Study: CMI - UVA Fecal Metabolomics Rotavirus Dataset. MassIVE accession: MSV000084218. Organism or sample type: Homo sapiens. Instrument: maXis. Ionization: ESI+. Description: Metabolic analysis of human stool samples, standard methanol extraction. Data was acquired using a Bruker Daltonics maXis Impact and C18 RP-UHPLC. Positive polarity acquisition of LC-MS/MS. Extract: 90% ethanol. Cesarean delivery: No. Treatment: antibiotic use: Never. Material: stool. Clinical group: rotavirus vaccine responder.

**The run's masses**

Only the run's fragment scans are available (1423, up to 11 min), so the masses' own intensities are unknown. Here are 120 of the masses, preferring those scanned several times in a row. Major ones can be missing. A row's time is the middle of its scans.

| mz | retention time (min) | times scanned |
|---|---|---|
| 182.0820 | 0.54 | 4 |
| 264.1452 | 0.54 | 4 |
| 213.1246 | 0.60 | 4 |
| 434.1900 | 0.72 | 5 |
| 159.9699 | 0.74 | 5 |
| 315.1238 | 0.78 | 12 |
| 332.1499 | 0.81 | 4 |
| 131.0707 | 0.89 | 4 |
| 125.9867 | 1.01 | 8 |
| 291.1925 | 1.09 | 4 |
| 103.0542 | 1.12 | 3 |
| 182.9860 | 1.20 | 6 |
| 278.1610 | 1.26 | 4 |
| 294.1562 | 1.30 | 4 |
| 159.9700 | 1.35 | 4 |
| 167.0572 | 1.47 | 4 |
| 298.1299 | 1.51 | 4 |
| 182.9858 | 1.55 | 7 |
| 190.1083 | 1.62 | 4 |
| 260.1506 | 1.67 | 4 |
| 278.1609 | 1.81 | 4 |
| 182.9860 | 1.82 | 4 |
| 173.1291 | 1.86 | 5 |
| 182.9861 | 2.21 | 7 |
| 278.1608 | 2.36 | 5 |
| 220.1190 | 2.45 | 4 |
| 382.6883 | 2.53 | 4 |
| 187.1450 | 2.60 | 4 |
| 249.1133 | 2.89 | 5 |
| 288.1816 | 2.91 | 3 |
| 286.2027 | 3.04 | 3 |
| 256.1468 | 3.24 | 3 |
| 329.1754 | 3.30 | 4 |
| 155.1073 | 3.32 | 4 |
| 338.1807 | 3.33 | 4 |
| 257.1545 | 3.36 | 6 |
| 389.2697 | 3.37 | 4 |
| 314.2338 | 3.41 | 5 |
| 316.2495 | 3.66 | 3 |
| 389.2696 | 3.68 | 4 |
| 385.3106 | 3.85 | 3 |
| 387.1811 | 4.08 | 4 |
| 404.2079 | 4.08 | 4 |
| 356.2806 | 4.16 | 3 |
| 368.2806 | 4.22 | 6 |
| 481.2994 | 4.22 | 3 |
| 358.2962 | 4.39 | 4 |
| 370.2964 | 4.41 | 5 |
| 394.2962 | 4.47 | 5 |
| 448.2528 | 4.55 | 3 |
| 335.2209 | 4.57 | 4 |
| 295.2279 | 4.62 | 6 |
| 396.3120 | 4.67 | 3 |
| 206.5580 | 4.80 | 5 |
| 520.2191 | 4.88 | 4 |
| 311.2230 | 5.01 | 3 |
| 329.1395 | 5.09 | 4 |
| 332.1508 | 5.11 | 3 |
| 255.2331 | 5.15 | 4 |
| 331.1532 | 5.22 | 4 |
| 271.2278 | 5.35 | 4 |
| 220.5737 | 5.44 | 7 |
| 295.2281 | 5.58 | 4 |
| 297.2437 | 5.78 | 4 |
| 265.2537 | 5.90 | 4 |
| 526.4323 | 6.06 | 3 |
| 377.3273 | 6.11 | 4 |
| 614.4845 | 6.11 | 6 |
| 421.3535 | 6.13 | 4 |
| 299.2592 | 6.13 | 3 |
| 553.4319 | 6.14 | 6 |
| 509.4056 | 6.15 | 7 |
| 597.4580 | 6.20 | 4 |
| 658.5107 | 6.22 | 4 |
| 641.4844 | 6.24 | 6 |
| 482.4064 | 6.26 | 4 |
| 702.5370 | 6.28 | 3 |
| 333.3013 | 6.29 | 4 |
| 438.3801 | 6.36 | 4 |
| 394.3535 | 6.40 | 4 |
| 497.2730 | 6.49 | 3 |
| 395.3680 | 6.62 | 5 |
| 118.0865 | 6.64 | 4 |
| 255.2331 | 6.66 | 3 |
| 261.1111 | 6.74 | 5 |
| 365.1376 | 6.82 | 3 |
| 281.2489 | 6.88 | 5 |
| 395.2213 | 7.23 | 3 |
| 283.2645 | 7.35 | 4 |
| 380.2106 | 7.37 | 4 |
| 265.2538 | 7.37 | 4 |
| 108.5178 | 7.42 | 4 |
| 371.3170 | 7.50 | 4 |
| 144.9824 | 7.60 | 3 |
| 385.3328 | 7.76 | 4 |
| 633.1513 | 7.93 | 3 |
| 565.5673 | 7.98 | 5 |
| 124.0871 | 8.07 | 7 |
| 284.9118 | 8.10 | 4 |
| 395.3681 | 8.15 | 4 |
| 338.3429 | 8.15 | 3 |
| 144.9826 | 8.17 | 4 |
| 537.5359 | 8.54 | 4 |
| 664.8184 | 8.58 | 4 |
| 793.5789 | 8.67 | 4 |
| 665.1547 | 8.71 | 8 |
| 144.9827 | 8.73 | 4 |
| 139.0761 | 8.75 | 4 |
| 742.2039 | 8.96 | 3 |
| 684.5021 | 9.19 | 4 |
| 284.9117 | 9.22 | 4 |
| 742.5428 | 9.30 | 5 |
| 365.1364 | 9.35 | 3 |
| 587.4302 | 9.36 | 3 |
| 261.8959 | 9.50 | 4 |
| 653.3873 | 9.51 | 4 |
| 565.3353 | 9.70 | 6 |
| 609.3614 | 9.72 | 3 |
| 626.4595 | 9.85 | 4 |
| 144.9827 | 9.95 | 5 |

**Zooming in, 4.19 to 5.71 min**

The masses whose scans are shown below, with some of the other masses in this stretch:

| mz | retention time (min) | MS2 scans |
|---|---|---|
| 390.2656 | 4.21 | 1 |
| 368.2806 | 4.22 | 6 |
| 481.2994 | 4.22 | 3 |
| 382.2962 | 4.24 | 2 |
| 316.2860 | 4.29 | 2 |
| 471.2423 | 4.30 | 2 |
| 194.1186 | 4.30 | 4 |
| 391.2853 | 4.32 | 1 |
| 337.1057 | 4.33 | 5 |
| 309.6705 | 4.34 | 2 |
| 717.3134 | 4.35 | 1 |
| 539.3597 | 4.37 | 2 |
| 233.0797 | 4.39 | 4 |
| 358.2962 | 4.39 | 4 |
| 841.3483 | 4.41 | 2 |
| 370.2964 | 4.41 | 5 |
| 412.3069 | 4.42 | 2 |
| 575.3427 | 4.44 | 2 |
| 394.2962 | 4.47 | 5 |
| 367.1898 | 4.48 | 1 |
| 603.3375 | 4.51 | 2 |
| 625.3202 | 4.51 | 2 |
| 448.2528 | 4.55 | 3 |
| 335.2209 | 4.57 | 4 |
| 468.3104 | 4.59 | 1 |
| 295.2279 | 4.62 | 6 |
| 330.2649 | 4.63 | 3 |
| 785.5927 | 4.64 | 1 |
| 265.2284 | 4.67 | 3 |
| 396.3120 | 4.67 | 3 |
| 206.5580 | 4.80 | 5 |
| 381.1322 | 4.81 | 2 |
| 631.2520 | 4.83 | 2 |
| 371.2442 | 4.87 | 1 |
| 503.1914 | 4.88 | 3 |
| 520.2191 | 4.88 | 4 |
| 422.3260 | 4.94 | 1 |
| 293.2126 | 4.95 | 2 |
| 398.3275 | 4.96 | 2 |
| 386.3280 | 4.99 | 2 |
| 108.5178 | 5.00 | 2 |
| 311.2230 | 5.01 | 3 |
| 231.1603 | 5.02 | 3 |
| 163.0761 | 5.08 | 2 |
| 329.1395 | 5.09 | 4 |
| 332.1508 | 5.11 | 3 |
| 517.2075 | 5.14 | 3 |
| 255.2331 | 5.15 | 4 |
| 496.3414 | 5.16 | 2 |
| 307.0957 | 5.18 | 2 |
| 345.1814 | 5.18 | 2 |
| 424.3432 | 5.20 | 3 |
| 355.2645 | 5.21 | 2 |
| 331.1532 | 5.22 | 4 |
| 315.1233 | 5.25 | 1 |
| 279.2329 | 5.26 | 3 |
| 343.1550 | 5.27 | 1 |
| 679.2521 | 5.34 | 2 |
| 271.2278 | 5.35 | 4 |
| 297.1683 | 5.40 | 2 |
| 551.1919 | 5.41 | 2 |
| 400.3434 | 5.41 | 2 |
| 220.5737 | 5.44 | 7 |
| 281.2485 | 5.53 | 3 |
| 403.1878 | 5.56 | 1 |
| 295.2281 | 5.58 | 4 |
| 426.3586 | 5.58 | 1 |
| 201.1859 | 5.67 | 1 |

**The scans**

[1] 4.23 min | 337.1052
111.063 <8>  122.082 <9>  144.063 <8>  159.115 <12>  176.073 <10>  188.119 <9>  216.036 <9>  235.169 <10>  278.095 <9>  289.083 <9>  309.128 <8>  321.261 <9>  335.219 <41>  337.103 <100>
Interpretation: By mass alone: 122.082 C4H12NO3+.

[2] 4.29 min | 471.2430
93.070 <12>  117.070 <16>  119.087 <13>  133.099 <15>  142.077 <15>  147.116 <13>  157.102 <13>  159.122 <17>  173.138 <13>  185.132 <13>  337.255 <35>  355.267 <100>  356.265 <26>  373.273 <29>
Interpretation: C24H39O7S+; most likely C24H38O7S as [M+H]+. No structure assigned.

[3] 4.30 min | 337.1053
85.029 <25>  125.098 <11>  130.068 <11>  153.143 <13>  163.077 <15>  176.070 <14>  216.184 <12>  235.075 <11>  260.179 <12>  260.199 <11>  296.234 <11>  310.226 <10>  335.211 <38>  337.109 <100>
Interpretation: By mass alone: 85.029 C4H5O2+.

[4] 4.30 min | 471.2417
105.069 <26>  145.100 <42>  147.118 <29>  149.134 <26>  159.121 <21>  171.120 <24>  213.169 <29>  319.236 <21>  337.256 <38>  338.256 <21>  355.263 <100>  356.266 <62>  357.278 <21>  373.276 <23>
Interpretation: Composition C24H39O7S+; not identified further. This scan alone may not settle the call. Some main peaks are unassigned, so the spectrum may be mixed.

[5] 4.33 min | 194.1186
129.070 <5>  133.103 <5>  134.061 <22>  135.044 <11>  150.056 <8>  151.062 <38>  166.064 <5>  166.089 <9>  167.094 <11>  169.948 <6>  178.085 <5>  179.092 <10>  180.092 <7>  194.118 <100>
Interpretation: C11H16NO2+; most likely C11H15NO2 as [M+H]+. No structure assigned.
Chance of each structure for C11H15NO2 [M+H]+:
  0.22 Ethyl 4-(dimethylamino)benzoate, CCOC(=O)c1ccc(N(C)C)cc1
  0.78 not listed
Assigned peaks:
  m/z 129.070 C10H9+
  m/z 134.061 C8H8NO+
  m/z 135.044 C8H7O2+
  m/z 150.056 C8H8NO2+
  m/z 151.062 C8H9NO2+•
  m/z 167.094 C9H13NO2+•
  m/z 194.118 C11H16NO2+ (precursor)

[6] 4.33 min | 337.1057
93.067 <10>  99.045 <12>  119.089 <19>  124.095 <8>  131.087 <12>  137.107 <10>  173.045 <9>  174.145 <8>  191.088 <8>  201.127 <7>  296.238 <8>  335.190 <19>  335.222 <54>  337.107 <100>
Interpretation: Composition C18H18NaO5+; not identified further. This ion alone may not settle the call.

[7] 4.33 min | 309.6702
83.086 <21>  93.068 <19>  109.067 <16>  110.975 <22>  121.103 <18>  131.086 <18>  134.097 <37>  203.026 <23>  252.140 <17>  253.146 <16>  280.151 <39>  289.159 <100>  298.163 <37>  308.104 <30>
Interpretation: By mass alone: 83.086 C6H11+.

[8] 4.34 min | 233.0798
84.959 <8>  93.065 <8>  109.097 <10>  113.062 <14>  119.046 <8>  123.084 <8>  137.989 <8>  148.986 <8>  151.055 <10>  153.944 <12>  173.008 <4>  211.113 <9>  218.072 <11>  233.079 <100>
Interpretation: Tentative composition C11H14NaO4+. This scan alone may not settle the call.

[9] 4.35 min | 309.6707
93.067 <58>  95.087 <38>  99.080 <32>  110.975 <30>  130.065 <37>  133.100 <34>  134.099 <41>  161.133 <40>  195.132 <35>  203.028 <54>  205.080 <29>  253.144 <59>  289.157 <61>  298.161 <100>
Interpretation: No annotation.

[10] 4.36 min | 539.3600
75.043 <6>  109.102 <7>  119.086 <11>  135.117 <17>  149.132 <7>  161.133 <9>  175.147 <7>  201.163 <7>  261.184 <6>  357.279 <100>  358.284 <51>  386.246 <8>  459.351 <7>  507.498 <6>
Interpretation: C30H51O8+; most likely C30H50O8 as [M+H]+. No structure assigned.
Chance of each structure for C30H50O8 [M+H]+:
  0.10 CC(CCC(=O)O)C1CCC2C3C(O)CC4CC(OC5OC(C)C(O)C(O)C5O)CCC4(C)C3CCC12C (in silico)
  0.90 not listed
Assigned peaks:
  m/z 75.043 C3H7O2+
  m/z 109.102 C8H13+
  m/z 119.086 C9H11+
  m/z 135.117 C10H15+
  m/z 149.132 C11H17+
  m/z 161.133 C12H17+
  m/z 357.279 C24H37O2+

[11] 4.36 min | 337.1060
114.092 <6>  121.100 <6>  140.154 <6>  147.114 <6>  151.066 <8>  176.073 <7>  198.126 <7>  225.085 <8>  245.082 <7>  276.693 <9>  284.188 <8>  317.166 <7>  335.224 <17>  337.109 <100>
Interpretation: By mass alone: 147.114 C6H15N2O2+.

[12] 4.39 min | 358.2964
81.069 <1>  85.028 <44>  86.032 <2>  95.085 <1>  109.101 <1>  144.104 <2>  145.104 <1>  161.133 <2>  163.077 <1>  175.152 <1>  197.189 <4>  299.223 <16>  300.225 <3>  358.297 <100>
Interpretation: Composition C20H40NO4+; not identified further. This scan alone may not settle the call.
Assigned peaks:
  m/z 85.028 C4H5O2+
  m/z 299.223 C17H31O4+
  m/z 358.297 C20H40NO4+ (precursor)

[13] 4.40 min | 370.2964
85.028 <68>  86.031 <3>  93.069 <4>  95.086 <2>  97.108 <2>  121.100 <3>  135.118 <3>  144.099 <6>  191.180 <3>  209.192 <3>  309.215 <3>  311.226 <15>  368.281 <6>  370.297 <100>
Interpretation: Composition C21H40NO4+; not identified further. This scan alone may not settle the call.
Assigned peaks:
  m/z 85.028 C4H5O2+
  m/z 135.118 C10H15+
  m/z 191.180 C14H23+
  m/z 370.297 C21H40NO4+ (precursor)

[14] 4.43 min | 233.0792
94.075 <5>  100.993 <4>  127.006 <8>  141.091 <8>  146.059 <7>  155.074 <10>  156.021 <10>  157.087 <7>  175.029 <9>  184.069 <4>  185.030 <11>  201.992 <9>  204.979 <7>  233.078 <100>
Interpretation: Tentative composition C11H14NaO4+. This scan alone may not settle the call.

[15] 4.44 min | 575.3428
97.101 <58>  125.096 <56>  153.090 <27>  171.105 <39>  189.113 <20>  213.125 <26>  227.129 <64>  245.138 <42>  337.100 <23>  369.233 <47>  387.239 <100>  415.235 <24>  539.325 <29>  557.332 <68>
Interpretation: C29H51O11+; most likely C29H50O11 as [M+H]+. No structure assigned. Class: Glycerolipids.
Assigned peaks:
  m/z 97.101 C7H13+
  m/z 125.096 C8H13O+
  m/z 189.113 C9H17O4+
  m/z 245.138 C12H21O5+
  m/z 387.239 C20H35O7+
  m/z 415.235 C21H35O8+
  m/z 539.325 C29H47O9+
  m/z 557.332 C29H49O10+

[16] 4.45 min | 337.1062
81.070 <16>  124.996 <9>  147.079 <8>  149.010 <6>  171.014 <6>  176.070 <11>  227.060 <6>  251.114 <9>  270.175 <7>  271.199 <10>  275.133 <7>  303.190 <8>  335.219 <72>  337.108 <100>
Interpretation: By mass alone: 81.070 C6H9+.

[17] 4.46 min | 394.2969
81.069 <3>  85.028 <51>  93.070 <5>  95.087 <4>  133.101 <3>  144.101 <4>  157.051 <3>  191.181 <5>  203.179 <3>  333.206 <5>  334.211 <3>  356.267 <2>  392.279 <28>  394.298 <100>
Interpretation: Tentative composition C23H40NO4+. This scan alone may not settle the call.
Assigned peaks:
  m/z 85.028 C4H5O2+
  m/z 93.070 C7H9+
  m/z 133.101 C10H13+
  m/z 144.101 C7H14NO2+
  m/z 157.051 C7H9O4+
  m/z 394.298 C23H40NO4+ (precursor)

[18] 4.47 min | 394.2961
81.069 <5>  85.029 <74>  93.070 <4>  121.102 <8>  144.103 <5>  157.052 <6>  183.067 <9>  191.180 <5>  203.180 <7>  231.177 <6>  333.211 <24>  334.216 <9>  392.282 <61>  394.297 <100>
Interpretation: Composition C23H40NO4+; not identified further.

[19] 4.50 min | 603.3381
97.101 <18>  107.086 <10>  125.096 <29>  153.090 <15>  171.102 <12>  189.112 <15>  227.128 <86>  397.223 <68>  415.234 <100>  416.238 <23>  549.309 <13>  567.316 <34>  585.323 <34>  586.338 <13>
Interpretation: Tentative composition C30H51O12+.
Assigned peaks:
  m/z 97.101 C7H13+
  m/z 107.086 C8H11+
  m/z 125.096 C8H13O+
  m/z 171.102 C9H15O3+
  m/z 227.128 C12H19O4+
  m/z 397.223 C21H33O7+
  m/z 415.234 C21H35O8+
  m/z 549.309 C30H45O9+
  m/z 567.316 C30H47O10+
  m/z 586.338 C30H50O11+•

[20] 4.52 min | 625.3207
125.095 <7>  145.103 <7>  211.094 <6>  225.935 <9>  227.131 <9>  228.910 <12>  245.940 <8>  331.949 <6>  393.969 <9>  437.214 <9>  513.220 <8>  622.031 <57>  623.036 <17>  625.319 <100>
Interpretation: Tentative composition C30H50NaO12+. This scan alone may not settle the call.

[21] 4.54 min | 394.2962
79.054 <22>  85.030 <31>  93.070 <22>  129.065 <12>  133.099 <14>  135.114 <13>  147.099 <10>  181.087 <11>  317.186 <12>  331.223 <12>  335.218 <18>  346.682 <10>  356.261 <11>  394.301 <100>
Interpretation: By mass alone: 93.070 C7H9+.

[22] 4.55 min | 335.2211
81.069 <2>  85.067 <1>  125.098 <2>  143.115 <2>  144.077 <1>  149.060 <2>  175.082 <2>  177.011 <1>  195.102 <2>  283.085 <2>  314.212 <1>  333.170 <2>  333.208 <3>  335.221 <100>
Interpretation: Tentative composition C18H32NaO4+. This scan alone may not settle the call.

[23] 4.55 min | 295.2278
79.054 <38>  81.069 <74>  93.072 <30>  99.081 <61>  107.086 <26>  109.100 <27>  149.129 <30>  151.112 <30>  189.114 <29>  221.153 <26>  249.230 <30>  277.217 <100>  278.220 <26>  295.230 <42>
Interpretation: Composition C18H31O3+; not identified further.

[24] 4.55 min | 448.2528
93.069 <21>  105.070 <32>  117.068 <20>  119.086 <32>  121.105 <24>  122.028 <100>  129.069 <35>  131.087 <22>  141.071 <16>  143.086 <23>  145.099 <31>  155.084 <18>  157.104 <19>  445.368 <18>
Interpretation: Tentative composition C25H38NO4S+. This scan alone may not settle the call.
Assigned peaks:
  m/z 105.070 C8H9+
  m/z 119.086 C9H11+
  m/z 122.028 C3H8NO2S+
  m/z 131.087 C10H11+
  m/z 141.071 C11H9+
  m/z 143.086 C11H11+

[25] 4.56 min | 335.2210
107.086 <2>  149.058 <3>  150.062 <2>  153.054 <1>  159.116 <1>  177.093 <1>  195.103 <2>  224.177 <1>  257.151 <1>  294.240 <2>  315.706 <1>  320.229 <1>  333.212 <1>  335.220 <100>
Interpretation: By mass alone: 107.086 C8H11+.

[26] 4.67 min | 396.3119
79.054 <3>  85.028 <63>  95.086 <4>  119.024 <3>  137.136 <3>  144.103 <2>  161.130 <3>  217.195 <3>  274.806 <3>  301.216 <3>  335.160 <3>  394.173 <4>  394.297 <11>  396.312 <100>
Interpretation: Composition C23H42NO4+; not identified further.
Assigned peaks:
  m/z 79.054 C6H7+
  m/z 85.028 C4H5O2+
  m/z 95.086 C7H11+
  m/z 217.195 C16H25+
  m/z 301.216 C20H29O2+
  m/z 396.312 C23H42NO4+ (precursor)

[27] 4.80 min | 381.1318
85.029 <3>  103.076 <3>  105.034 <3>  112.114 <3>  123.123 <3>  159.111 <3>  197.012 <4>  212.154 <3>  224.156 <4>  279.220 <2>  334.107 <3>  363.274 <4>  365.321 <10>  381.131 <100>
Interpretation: Tentative composition C20H22NaO6+. This scan alone may not settle the call.

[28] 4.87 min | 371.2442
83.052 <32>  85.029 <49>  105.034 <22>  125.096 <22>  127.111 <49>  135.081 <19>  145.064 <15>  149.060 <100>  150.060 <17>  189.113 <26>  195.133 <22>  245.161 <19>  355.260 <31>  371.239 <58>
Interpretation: By mass alone: 135.081 C9H11O+, 85.029 C4H5O2+.

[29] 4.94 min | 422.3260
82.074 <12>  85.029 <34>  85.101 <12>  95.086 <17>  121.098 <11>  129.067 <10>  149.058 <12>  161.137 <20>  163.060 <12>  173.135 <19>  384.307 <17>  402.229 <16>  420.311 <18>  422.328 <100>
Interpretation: Tentative composition C25H44NO4+. This scan alone may not settle the call.

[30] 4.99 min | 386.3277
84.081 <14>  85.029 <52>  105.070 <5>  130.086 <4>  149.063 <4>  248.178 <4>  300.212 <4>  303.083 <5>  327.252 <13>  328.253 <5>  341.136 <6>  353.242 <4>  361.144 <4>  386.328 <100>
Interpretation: acylcarnitine; CAR 15:0; C22H43NO4; [M+H]+. The spectrum gives chain length, not branching or attachment site.
Assigned peaks:
  m/z 84.081 C5H10N+
  m/z 85.029 C4H5O2+
  m/z 105.070 C8H9+
  m/z 130.086 C6H12NO2+
  m/z 386.328 C22H44NO4+ (precursor)

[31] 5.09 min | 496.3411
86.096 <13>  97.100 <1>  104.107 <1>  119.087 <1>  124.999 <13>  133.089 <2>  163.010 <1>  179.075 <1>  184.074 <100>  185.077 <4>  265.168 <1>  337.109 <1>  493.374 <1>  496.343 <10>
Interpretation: Composition C24H51NO7P+; not identified further.
Assigned peaks:
  m/z 86.096 C5H12N+
  m/z 124.999 C2H6O4P+
  m/z 184.074 C5H15NO4P+
  m/z 496.343 C24H51NO7P+ (precursor)

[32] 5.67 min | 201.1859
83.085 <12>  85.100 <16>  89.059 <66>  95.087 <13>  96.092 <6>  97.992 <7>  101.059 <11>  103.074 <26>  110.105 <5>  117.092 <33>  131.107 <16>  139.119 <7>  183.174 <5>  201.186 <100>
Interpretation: Composition C12H25O2+; not identified further.
Chance of each structure for C12H24O2 [M+H]+:
  0.26 Dodecanoic acid, CCCCCCCCCCCC(=O)O
  0.08 Methyl undecanoate, CCCCCCCCCCC(=O)OC
  0.08 Decyl acetate, CCCCCCCCCCOC(C)=O
  0.58 not listed
Assigned peaks:
  m/z 83.085 C6H11+
  m/z 85.100 C6H13+
  m/z 95.087 C7H11+
  m/z 101.059 C5H9O2+
  m/z 117.092 C6H13O2+
  m/z 131.107 C7H15O2+
  m/z 183.174 C12H23O+
  m/z 201.186 C12H25O2+ (precursor)

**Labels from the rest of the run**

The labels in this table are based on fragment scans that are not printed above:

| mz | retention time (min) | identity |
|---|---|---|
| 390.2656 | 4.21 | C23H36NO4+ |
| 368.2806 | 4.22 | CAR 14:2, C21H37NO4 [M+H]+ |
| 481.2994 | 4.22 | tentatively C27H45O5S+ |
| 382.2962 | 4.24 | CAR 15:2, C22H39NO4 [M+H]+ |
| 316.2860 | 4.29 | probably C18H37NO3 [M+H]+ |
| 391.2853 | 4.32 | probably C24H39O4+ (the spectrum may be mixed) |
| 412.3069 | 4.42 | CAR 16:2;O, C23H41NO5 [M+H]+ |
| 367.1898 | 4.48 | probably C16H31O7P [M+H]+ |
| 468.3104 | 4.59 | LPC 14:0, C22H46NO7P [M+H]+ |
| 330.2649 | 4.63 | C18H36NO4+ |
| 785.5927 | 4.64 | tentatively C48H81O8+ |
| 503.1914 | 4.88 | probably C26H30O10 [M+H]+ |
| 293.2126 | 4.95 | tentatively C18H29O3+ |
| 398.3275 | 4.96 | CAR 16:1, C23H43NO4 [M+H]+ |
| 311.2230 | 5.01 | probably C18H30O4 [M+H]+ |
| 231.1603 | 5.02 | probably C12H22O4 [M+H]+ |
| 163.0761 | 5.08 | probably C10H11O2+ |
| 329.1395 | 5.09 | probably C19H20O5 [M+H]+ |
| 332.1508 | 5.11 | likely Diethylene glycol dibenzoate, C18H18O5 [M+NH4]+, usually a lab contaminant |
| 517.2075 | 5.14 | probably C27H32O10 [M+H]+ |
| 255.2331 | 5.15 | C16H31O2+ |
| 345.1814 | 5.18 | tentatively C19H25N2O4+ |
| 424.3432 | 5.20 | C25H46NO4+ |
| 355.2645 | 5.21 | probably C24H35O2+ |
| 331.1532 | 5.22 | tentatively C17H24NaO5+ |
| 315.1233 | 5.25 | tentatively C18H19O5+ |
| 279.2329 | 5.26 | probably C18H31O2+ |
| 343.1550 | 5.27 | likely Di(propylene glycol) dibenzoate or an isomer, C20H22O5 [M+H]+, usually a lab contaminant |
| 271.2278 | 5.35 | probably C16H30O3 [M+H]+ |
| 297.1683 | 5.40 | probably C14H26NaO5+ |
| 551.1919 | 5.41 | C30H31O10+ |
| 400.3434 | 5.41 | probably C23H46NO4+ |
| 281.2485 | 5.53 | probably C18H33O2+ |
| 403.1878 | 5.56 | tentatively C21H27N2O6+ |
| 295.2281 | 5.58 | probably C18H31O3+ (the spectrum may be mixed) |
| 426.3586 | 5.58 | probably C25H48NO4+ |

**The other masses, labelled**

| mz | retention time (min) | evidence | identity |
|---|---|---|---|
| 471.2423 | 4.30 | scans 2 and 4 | probably C24H38O7S [M+H]+ |
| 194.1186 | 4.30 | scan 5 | probably C11H15NO2 [M+H]+ |
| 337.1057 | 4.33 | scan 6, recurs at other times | probably C18H18NaO5+ (perhaps background, or a peak's tail) |
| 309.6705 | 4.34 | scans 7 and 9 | unlabelled |
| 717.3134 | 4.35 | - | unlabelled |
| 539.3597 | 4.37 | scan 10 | probably C30H50O8 [M+H]+ |
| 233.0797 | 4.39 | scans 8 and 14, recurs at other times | tentatively C11H14NaO4+ (perhaps background, or a peak's tail) |
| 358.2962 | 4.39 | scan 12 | probably C20H40NO4+ |
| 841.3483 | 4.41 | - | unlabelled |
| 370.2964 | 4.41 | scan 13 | probably C21H40NO4+ |
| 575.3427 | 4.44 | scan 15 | probably C29H50O11 [M+H]+ |
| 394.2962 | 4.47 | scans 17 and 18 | tentatively C23H40NO4+ |
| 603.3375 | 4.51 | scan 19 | tentatively C30H51O12+ |
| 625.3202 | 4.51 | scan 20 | tentatively C30H50NaO12+ |
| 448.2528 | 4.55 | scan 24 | tentatively C25H38NO4S+ |
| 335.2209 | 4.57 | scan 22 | tentatively C18H32NaO4+ |
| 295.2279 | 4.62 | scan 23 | probably C18H31O3+ |
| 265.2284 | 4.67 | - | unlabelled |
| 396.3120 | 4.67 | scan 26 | C23H42NO4+ |
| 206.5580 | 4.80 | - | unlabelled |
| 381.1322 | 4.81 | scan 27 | tentatively C20H22NaO6+ |
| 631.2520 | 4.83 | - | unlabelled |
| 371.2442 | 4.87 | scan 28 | unlabelled |
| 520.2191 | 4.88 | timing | probably [M+NH4]+ of the molecule that gives 503.1914 (C26H30O10) |
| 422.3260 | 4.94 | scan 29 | tentatively C25H44NO4+ |
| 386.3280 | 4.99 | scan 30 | CAR 15:0, C22H43NO4 [M+H]+ |
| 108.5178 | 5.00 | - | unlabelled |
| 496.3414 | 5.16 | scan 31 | C24H51NO7P+ |
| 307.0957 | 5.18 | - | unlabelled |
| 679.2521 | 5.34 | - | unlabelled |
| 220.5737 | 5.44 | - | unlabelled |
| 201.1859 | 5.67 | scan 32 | C12H25O2+ |

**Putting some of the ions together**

- At 4.88 min, 2 masses probably come from one molecule, C26H30O10: 503.1914 [M+H]+ and 520.2191 [M+NH4]+.